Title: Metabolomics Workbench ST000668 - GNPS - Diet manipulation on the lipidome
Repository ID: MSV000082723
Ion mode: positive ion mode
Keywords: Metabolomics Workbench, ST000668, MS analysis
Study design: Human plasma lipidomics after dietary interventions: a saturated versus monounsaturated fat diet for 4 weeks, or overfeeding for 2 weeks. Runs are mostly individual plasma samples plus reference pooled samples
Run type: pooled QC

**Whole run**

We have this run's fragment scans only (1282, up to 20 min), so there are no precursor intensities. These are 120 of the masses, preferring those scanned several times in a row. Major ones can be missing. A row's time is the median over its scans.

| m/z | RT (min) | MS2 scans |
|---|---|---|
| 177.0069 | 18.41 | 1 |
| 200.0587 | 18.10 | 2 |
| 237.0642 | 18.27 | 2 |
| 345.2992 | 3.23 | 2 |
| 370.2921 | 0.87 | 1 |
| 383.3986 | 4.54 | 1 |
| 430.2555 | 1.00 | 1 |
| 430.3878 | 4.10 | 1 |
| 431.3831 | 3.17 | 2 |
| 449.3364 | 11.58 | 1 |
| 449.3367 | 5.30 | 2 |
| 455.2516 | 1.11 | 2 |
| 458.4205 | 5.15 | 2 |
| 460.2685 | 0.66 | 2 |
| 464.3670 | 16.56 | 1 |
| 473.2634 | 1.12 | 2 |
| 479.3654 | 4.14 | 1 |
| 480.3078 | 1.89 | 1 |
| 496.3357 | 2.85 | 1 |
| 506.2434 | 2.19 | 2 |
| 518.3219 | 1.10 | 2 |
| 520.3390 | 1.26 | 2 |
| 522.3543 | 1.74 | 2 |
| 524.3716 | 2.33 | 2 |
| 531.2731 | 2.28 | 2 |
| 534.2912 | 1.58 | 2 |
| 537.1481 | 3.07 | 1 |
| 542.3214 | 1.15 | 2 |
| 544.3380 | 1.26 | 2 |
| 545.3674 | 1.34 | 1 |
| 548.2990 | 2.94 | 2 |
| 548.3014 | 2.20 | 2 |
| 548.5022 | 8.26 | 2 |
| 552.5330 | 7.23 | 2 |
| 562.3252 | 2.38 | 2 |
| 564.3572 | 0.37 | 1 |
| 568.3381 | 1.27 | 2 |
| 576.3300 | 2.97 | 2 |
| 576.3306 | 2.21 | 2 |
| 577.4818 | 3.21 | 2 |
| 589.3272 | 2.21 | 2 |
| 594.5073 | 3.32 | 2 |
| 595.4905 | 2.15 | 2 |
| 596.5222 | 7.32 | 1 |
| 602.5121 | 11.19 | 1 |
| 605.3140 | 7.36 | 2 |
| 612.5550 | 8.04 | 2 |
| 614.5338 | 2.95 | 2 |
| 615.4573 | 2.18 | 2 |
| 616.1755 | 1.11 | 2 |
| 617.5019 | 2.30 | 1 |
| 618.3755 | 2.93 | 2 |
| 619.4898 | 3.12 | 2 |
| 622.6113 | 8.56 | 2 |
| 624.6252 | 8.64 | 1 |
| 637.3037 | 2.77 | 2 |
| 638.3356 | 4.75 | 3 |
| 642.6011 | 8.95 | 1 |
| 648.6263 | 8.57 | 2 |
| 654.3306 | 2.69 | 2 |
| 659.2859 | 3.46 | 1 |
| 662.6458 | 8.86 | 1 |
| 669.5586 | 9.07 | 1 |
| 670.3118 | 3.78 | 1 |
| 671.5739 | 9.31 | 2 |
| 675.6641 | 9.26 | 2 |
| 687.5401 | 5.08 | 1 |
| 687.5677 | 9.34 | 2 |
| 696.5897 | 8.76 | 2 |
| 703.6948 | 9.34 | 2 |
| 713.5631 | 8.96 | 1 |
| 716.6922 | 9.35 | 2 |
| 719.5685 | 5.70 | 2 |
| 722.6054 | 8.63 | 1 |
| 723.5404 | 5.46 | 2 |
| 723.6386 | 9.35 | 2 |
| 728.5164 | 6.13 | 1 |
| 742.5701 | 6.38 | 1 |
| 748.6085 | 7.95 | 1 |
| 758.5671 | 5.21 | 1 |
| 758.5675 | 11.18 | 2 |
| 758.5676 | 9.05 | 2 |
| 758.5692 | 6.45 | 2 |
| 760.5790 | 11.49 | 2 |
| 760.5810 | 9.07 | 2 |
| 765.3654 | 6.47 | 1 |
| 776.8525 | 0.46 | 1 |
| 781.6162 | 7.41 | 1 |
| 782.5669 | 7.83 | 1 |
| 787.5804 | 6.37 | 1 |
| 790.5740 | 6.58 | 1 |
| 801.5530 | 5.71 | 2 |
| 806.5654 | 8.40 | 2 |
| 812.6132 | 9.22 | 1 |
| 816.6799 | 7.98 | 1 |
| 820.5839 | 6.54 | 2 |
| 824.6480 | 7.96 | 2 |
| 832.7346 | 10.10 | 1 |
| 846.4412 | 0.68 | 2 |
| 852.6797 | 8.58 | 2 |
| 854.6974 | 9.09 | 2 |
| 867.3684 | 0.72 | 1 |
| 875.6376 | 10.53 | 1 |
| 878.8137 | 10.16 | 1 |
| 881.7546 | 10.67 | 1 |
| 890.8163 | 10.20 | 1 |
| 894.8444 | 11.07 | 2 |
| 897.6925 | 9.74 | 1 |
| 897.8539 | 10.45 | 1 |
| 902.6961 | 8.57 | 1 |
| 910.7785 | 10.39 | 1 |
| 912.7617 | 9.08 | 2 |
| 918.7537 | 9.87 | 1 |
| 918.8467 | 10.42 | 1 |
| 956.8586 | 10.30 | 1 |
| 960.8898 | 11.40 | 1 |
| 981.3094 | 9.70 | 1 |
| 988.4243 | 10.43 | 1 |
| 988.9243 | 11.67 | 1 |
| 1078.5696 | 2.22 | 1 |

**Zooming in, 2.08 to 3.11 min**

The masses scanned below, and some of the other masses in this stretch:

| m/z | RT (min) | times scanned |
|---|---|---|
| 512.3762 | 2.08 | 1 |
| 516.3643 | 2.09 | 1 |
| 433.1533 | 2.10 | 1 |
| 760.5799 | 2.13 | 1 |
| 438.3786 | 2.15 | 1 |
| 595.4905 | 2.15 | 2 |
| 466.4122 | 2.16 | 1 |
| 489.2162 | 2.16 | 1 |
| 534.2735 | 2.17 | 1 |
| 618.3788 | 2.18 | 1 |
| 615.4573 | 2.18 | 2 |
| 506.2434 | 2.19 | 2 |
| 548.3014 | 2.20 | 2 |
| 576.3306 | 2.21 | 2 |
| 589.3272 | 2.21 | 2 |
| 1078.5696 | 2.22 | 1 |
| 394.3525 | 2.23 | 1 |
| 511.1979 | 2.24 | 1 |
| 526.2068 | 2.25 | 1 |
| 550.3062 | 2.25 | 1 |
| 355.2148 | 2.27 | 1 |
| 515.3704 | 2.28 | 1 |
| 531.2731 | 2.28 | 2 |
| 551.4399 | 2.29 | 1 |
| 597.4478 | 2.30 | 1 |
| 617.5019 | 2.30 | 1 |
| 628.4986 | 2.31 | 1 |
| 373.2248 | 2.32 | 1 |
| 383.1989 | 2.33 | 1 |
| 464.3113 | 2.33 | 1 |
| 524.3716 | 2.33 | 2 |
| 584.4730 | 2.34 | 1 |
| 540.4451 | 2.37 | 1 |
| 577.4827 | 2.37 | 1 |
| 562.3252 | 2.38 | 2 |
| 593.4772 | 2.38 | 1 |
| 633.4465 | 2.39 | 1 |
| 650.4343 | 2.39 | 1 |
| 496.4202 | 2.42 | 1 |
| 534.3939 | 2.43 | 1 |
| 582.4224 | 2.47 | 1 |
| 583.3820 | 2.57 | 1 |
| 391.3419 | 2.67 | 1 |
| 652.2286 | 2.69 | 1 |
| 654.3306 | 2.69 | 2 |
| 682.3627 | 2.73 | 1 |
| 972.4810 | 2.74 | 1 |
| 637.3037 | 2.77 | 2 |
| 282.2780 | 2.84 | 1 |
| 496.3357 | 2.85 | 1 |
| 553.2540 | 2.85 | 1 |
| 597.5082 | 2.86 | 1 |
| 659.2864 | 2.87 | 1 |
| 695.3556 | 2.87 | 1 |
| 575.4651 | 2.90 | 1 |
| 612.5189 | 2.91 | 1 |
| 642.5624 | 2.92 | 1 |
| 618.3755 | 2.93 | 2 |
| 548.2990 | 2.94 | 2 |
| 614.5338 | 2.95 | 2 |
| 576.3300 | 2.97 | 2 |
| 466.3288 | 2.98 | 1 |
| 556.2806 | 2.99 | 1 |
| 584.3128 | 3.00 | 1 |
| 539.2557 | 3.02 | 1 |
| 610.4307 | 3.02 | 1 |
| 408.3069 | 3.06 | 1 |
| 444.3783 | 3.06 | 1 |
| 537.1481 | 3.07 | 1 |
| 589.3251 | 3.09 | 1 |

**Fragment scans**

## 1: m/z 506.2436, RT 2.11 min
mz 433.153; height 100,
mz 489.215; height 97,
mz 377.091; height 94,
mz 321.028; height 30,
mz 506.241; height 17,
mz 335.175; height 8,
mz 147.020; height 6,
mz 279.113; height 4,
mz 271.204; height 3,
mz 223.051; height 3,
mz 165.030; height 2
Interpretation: Likely formula C23H38O7P2 ([M+NH4]+, ion C23H42NO7P2+).
Candidates for C23H38O7P2 [M+NH4]+, with the chance of each: CC(C)(C)c1cc(C(C)(C)C)c(OP2OCC3(CO2)COP(=O)(O)OC3)c(C(C)(C)C)c1 (in silico) 0.18; not listed 0.82
Peak formulas, by exact mass: 506.241 precursor; 489.215 C23H39O7P2+ (loss of NH3); 433.153 C19H31O7P2+ (loss of C4H11N); 377.091 C15H23O7P2+; 321.028 C11H15O7P2+; 147.020 C5H8O3P+

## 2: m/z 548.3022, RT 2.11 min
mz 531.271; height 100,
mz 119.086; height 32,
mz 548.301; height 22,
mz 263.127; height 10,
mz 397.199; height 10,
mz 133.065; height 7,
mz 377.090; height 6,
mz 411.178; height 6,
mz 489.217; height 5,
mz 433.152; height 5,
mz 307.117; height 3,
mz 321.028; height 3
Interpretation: Likely formula C33H38O6 ([M+NH4]+, ion C33H42NO6+).
Peak formulas, by exact mass: 548.301 precursor; 531.271 C33H39O6+ (loss of NH3); 411.178 C24H27O6+; 397.199 C24H29O5+; 263.127 C15H19O4+; 133.065 C9H9O+; 119.086 C9H11+

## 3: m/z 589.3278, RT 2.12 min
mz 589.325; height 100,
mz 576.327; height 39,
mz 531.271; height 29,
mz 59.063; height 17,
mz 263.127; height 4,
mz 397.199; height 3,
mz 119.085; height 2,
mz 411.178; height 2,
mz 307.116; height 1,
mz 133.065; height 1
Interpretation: Tentative composition C35H45N2O6+. This ion alone may not settle the call.

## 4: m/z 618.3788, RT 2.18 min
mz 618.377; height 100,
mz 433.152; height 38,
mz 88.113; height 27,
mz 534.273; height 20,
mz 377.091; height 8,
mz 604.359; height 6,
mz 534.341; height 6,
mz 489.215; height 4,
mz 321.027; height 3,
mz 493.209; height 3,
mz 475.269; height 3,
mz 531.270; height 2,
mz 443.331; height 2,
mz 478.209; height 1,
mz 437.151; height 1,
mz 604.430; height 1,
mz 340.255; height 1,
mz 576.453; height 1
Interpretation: Fragments with one fitting formula: 88.113 C5H14N+. Tentative formulas, best first: C38H52NO6+ 0.13. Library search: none.

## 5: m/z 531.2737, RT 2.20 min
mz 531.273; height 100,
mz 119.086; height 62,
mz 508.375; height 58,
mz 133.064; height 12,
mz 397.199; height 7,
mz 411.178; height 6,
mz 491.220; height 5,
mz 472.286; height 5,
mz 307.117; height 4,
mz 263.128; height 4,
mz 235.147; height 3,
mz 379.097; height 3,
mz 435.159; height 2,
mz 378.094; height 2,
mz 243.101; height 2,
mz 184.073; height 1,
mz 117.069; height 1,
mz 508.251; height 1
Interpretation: Comes out with scan 2, and the two masses fit one molecule, C33H38O6, as [M+NH4]+ there and [M+H]+ here. The ion is then C33H39O6+.
Peak formulas, by exact mass: 531.273 precursor; 411.178 C24H27O6+; 397.199 C24H29O5+; 307.117 C16H19O6+; 263.128 C15H19O4+; 235.147 C18H19+; 133.064 C9H9O+; 119.086 C9H11+

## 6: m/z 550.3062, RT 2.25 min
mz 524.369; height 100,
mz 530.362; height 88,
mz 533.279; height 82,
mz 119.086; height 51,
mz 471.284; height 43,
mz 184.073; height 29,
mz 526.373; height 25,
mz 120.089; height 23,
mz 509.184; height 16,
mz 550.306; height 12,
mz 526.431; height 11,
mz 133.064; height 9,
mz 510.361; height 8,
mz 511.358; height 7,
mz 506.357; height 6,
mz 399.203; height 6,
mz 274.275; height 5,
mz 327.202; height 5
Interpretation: Tentative composition C33H42NO6+. The selected precursor is its M+2 isotope peak.

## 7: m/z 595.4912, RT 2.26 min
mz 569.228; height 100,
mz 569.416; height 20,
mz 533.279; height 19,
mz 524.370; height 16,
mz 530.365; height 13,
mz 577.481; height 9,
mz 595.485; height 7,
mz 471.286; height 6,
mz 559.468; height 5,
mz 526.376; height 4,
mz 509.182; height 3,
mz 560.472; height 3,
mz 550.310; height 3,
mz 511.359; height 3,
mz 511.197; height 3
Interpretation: Tentative composition C36H67O6+. This ion alone may not settle the call. Some main peaks are unassigned, so the spectrum may be mixed.

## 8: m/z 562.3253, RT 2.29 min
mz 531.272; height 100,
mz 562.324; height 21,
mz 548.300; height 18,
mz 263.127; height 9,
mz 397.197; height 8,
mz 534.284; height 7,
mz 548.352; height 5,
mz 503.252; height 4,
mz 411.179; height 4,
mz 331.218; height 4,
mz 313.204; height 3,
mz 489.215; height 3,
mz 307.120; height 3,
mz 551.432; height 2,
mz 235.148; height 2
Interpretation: Tentative formulas, best first: C31H49NO6P+ 0.08. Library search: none.

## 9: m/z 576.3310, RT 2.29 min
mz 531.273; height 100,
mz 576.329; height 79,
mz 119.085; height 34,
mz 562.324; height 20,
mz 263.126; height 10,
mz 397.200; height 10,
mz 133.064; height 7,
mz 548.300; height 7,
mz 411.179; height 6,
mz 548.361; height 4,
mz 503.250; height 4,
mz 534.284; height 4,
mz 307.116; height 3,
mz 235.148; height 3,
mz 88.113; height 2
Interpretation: Precursor loses C2H7N to 531.273. Fragments with one fitting formula: 119.085 C9H11+. Tentative formulas, best first: C35H46NO6+ 0.17. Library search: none.

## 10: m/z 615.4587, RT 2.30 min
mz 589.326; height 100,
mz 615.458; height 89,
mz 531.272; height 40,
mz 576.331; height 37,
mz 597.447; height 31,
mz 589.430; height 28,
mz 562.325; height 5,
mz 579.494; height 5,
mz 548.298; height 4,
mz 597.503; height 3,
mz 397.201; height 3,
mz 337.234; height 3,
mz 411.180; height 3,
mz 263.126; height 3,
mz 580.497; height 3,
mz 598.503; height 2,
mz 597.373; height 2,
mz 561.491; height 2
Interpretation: Tentative composition C36H64NaO6+. This ion alone may not settle the call. Some main peaks are unassigned, so the spectrum may be mixed.

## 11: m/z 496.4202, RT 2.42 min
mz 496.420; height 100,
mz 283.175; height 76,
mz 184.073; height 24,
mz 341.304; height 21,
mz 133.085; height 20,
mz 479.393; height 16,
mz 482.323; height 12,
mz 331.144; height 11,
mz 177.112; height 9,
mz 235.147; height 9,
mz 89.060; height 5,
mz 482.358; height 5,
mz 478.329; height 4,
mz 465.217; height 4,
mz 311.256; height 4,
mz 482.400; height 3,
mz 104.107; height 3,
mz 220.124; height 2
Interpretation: Precursor loses NH3 to 479.393. Fragments with one fitting formula: 89.060 C4H9O2+. No formula scored well. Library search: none.

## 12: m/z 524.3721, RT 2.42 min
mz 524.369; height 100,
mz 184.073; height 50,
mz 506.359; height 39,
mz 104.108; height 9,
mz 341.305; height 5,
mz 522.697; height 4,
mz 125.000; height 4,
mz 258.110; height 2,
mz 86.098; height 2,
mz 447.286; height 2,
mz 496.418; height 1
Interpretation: LPC 18:0, C26H54NO7P, [M+H]+; lysophosphatidylcholine by its class-specific fragments.
Peak formulas, by exact mass: 524.369 precursor; 506.359 C26H53NO6P+ (loss of H2O); 447.286 C23H44O6P+; 341.305 C21H41O3+; 258.110 C8H21NO6P+; 184.073 C5H15NO4P+; 125.000 C2H6O4P+; 104.108 C5H14NO+

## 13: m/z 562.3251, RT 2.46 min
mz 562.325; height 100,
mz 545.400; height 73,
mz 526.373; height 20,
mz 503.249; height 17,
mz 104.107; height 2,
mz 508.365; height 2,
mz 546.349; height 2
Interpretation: Comes out with scan 12, and the two masses fit one molecule, C26H54NO7P, as [M+H]+ there and [M+K]+ here. So this ion is probably C26H54KNO7P+.

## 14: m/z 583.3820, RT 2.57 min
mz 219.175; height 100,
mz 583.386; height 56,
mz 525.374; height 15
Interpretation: Tentative composition C33H51N4O5+.
Candidates for C33H47N3O5 [M+NH4]+, with the chance of each: CC(C)(C)c1cc(Cn2c(=O)[nH]c(=O)n(Cc3cc(C(C)(C)C)c(O)c(C(C)(C)C)c3)c2=O)cc(C(C)(C)C)c1O 0.46; not listed 0.54
Peak formulas, by exact mass: 583.386 precursor; 219.175 C15H23O+

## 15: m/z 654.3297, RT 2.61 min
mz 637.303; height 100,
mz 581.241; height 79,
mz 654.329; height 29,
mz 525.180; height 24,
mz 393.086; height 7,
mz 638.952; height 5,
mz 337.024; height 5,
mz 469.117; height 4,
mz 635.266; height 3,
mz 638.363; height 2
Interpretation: Tentatively CC(C)(C)c1ccc(OP2(=O)OCC3(CO2)COP(=O)(Oc2ccc(C(C)(C)C)cc2C(C)(C)C)OC3)c(C(C)(C)C)c1 (C33H50O8P2, [M+NH4]+).
Candidates for C33H50O8P2 [M+NH4]+, with the chance of each: CC(C)(C)c1ccc(OP2(=O)OCC3(CO2)COP(=O)(Oc2ccc(C(C)(C)C)cc2C(C)(C)C)OC3)c(C(C)(C)C)c1 0.63; not listed 0.37
Peak formulas, by exact mass: 654.329 precursor; 637.303 C33H51O8P2+ (loss of NH3); 581.241 C29H43O8P2+ (loss of C4H11N); 525.180 C25H35O8P2+; 469.117 C21H27O8P2+; 393.086 C15H23O8P2+

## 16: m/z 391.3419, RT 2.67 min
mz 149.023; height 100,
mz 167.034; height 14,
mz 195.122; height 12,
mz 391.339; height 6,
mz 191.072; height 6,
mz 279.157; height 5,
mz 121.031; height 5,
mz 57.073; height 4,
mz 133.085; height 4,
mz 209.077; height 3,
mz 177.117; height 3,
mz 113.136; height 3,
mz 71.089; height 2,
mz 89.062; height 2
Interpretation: Tentative composition C22H47O5+. This scan alone may not settle the call.

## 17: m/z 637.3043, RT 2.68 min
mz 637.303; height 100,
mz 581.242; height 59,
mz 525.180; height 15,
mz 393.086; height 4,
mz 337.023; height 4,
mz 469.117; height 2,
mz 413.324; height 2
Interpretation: Elutes with scan 15, and the two masses fit one molecule, C33H50O8P2, as [M+NH4]+ there and [M+H]+ here. The ion is then C33H51O8P2+.
Peak formulas, by exact mass: 637.303 precursor; 581.242 C29H43O8P2+ (loss of C4H8); 525.180 C25H35O8P2+; 469.117 C21H27O8P2+; 393.086 C15H23O8P2+

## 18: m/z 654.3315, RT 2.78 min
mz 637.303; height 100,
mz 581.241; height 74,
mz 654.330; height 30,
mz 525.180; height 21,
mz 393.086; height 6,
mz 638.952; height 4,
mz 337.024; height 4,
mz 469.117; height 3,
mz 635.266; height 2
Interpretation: Tentatively CC(C)(C)c1ccc(OP2(=O)OCC3(CO2)COP(=O)(Oc2ccc(C(C)(C)C)cc2C(C)(C)C)OC3)c(C(C)(C)C)c1 (C33H50O8P2, [M+NH4]+).
Candidates for C33H50O8P2 [M+NH4]+, with the chance of each: CC(C)(C)c1ccc(OP2(=O)OCC3(CO2)COP(=O)(Oc2ccc(C(C)(C)C)cc2C(C)(C)C)OC3)c(C(C)(C)C)c1 0.63; not listed 0.37
Peak formulas, by exact mass: 654.330 precursor; 637.303 C33H51O8P2+ (loss of NH3); 581.241 C29H43O8P2+ (loss of C4H11N); 525.180 C25H35O8P2+; 393.086 C15H23O8P2+

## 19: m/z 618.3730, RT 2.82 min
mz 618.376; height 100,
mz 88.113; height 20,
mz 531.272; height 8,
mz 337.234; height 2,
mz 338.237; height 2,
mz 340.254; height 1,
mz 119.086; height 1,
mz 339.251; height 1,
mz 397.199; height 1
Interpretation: Tentative composition C29H58NNaO9P+. This ion alone may not settle the call.
Peak formulas, by exact mass: 618.376 precursor; 531.272 C24H45NaO9P+ (loss of C5H13N); 119.086 C9H11+; 88.113 C5H14N+

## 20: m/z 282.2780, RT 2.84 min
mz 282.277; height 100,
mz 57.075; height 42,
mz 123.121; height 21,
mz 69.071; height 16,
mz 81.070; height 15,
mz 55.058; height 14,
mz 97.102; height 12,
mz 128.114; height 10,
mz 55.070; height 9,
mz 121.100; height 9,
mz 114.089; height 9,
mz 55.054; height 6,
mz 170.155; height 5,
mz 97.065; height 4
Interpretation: Ion formula C18H36NO+; adduct and structure open.

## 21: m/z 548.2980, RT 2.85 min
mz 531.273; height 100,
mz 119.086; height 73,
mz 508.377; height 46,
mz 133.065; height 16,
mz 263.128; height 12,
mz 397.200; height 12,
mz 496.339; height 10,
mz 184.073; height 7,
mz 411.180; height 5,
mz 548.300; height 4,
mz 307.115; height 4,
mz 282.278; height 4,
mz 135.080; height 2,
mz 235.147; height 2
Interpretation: Likely formula C33H38O6 ([M+NH4]+, ion C33H42NO6+).
Peak formulas, by exact mass: 548.300 precursor; 531.273 C33H39O6+ (loss of NH3); 411.180 C24H27O6+; 397.200 C24H29O5+; 263.128 C15H19O4+; 133.065 C9H9O+; 119.086 C9H11+

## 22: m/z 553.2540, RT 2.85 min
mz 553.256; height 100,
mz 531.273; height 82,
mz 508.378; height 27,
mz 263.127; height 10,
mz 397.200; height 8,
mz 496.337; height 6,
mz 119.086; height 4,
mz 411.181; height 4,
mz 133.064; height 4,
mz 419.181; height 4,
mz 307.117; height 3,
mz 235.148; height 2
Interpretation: Comes out with scan 21, and together they fit one molecule, C33H38O6, as [M+NH4]+ there and [M+Na]+ here. The ion is then C33H38NaO6+.

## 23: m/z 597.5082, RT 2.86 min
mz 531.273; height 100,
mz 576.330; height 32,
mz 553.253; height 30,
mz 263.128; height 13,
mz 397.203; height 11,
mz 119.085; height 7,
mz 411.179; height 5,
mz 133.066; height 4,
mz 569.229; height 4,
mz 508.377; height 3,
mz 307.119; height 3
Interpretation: Tentative composition C36H69O6+. This ion alone may not settle the call. Some main peaks are unassigned, so the spectrum may be mixed.

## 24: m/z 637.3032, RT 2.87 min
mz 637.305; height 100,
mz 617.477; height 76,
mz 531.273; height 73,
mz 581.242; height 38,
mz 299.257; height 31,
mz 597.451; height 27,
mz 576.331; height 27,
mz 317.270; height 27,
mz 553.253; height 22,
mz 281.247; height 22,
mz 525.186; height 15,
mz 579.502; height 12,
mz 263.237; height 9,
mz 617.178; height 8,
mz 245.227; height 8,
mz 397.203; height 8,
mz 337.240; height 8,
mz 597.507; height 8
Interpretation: This mass peaks at the same time as that of scan 15, and together they fit one molecule, C33H50O8P2, as [M+NH4]+ there and [M+H]+ here. That would make the ion C33H51O8P2+.

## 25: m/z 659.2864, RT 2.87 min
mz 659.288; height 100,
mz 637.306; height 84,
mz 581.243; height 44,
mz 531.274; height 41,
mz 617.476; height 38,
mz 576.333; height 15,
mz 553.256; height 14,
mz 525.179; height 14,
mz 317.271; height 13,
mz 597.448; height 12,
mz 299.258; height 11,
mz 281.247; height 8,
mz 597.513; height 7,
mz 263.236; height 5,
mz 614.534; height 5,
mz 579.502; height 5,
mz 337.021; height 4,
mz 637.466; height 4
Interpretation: Tentative composition C33H50NaO8P2+. This ion alone may not settle the call.

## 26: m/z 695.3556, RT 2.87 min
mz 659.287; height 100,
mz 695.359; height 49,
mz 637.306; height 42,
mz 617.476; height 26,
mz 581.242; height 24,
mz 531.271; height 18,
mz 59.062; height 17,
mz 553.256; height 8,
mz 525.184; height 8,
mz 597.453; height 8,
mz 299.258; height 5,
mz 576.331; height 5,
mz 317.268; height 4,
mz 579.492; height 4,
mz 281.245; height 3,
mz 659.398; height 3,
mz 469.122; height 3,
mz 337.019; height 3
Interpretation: Tentative composition C35H57N2O8P2+. This ion alone may not settle the call.

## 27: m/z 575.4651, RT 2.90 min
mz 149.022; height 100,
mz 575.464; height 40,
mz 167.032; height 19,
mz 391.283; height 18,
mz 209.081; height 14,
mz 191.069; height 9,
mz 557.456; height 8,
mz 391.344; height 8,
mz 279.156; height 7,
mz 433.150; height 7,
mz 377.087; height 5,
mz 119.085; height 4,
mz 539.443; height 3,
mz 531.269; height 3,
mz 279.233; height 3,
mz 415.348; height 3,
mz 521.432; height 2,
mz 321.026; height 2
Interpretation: Tentative composition C36H63O5+.
Peak formulas, by exact mass: 575.464 precursor; 557.456 C36H61O4+ (loss of H2O); 391.344 C22H47O5+; 391.283 C24H39O4+; 209.081 C11H13O4+; 191.069 C11H11O3+; 167.032 C8H7O4+; 149.022 C8H5O3+; 119.085 C9H11+

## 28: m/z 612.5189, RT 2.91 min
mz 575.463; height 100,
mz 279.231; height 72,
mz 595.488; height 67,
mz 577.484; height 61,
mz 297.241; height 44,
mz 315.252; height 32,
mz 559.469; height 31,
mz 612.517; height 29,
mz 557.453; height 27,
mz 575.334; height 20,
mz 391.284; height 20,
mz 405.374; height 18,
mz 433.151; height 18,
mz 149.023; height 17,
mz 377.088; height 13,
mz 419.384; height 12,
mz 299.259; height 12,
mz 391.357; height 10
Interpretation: Tentative composition C36H70NO6+.
Peak formulas, by exact mass: 612.517 precursor; 595.488 C36H67O6+ (loss of NH3); 577.484 C36H65O5+ (loss of H2O + NH3); 559.469 C36H63O4+ (loss of 2 H2O + NH3); 405.374 C27H49O2+; 391.357 C26H47O2+; 315.252 C18H35O4+; 299.259 C18H35O3+; 297.241 C18H33O3+; 279.231 C18H31O2+; 149.023 C8H5O3+

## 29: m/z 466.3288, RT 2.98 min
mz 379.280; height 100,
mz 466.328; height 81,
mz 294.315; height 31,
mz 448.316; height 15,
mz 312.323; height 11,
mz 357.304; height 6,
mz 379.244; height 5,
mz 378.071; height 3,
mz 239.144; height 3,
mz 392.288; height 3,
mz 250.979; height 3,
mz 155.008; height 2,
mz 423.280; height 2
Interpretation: Tentative composition C23H49NO6P+. This scan alone may not settle the call.

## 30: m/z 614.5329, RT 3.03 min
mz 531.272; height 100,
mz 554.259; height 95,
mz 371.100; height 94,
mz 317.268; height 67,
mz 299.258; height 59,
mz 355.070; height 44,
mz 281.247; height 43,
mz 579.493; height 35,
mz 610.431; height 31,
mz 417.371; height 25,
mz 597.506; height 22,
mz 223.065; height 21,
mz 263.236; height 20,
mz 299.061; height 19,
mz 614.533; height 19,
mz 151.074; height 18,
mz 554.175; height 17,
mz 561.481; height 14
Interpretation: Tentative composition C36H72NO6+. Some main peaks are unassigned, so the spectrum may be mixed.

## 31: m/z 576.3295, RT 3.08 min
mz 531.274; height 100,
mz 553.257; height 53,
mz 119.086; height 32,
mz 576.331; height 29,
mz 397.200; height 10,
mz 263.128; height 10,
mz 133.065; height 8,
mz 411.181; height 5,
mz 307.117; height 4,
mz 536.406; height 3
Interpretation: Precursor loses C2H7N to 531.274. Fragments with one fitting formula: 119.086 C9H11+. No formula scored well. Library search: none.

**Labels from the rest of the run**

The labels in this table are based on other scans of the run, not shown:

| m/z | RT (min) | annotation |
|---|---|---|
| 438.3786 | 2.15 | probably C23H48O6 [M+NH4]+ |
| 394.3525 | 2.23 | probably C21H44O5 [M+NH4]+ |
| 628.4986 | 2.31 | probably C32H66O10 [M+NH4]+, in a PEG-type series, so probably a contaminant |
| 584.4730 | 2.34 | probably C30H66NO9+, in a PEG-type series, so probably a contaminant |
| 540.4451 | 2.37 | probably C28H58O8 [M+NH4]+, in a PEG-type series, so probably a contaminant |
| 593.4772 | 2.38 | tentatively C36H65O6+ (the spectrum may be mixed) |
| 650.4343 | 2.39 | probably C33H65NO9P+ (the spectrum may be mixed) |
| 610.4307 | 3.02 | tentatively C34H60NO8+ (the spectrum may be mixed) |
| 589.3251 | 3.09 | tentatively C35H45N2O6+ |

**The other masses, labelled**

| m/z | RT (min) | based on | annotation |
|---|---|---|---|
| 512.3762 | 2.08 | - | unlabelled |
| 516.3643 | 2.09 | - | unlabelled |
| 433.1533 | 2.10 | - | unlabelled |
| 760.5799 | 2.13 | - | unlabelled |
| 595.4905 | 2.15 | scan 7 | tentatively C36H67O6+ (the spectrum may be mixed) |
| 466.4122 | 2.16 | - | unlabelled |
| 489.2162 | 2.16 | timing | probably [M+H]+ of the molecule that gives 506.2434 (C23H38O7P2) |
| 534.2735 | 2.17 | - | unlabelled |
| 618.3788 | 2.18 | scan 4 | unlabelled |
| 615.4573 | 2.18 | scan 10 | tentatively C36H64NaO6+ (the spectrum may be mixed) |
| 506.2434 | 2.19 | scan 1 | probably C23H38O7P2 [M+NH4]+ |
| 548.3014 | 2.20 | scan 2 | probably C33H38O6 [M+NH4]+ |
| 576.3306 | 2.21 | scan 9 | unlabelled |
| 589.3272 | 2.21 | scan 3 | tentatively C35H45N2O6+ |
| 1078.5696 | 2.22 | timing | probably [2M+NH4]+ of the molecule that gives 548.3014 (C33H38O6) |
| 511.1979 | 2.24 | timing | probably [M+Na]+ of the molecule that gives 506.2434 (C23H38O7P2) |
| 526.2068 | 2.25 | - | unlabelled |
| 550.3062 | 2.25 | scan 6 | perhaps an isotope peak of C33H42NO6+ |
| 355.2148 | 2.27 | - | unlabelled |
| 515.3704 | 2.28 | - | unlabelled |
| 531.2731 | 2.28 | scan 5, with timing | probably [M+H]+ of the molecule that gives 548.3014 (C33H38O6) |
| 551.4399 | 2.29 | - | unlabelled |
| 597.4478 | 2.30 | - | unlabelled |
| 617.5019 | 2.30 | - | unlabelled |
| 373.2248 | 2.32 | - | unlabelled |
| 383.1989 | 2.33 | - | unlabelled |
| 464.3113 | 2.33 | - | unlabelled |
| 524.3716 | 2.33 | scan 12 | LPC 18:0, C26H54NO7P [M+H]+ |
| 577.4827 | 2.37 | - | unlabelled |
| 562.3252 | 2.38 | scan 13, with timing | probably [M+K]+ of the molecule that gives 524.3716 (LPC 18:0) |
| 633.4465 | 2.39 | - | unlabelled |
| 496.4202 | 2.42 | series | likely a PEG-type polymer or detergent, one of a series with steps of C2H4O |
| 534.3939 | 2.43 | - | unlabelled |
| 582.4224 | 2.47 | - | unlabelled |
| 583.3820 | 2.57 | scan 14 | tentatively C33H51N4O5+ |
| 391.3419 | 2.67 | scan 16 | tentatively C22H47O5+ |
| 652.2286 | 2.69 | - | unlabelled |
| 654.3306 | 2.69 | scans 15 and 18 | tentatively CC(C)(C)c1ccc(OP2(=O)OCC3(CO2)COP(=O)(Oc2ccc(C(C)(C)C)cc2C(C)(C)C)OC3)c(C(C)(C)C)c1, C33H50O8P2 [M+NH4]+, usually a lab contaminant |
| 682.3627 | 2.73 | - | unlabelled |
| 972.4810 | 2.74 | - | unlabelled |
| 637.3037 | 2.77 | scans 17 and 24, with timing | probably [M+H]+ of the molecule that gives 654.3306 (C33H50O8P2), usually a lab contaminant |
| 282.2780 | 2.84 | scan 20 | probably C18H36NO+ |
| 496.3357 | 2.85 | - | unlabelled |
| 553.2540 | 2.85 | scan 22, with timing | probably [M+Na]+ of the molecule that gives 548.2990 (C33H38O6) |
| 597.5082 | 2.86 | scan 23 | tentatively C36H69O6+ (the spectrum may be mixed) |
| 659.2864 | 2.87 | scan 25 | tentatively C33H50NaO8P2+ |
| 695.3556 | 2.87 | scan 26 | tentatively C35H57N2O8P2+ |
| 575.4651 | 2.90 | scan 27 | tentatively C36H63O5+ |
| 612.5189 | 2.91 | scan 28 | tentatively C36H70NO6+ |
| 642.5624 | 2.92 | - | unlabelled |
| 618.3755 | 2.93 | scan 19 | tentatively C29H58NNaO9P+ |
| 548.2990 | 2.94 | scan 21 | probably C33H38O6 [M+NH4]+ |
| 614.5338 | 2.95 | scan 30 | tentatively C36H72NO6+ (the spectrum may be mixed) |
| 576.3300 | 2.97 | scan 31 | unlabelled |
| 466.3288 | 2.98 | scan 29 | tentatively C23H49NO6P+ |
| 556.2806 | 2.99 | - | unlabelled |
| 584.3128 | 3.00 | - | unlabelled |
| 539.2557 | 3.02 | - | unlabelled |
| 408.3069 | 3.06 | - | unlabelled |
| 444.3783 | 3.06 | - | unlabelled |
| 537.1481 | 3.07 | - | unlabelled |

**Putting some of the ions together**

- At 2.19 min, 3 masses probably come from one molecule, C23H38O7P2: 506.2434 [M+NH4]+, 489.2162 [M+H]+ and 511.1979 [M+Na]+.
- At 2.20 min, 3 masses probably come from one molecule, C33H38O6: 548.3014 [M+NH4]+, 531.2731 [M+H]+ and 1078.5696 [2M+NH4]+.
- At 2.33 min, 2 masses probably come from one molecule, LPC 18:0 (C26H54NO7P): 524.3716 [M+H]+ and 562.3252 [M+K]+.
- At 2.69 min, 2 masses probably come from one molecule, tentatively CC(C)(C)c1ccc(OP2(=O)OCC3(CO2)COP(=O)(Oc2ccc(C(C)(C)C)cc2C(C)(C)C)OC3)c(C(C)(C)C)c1 (C33H50O8P2), usually a lab contaminant: 654.3306 [M+NH4]+ and 637.3037 [M+H]+.
- At 2.94 min, 2 masses probably come from one molecule, C33H38O6: 548.2990 [M+NH4]+ and 553.2540 [M+Na]+.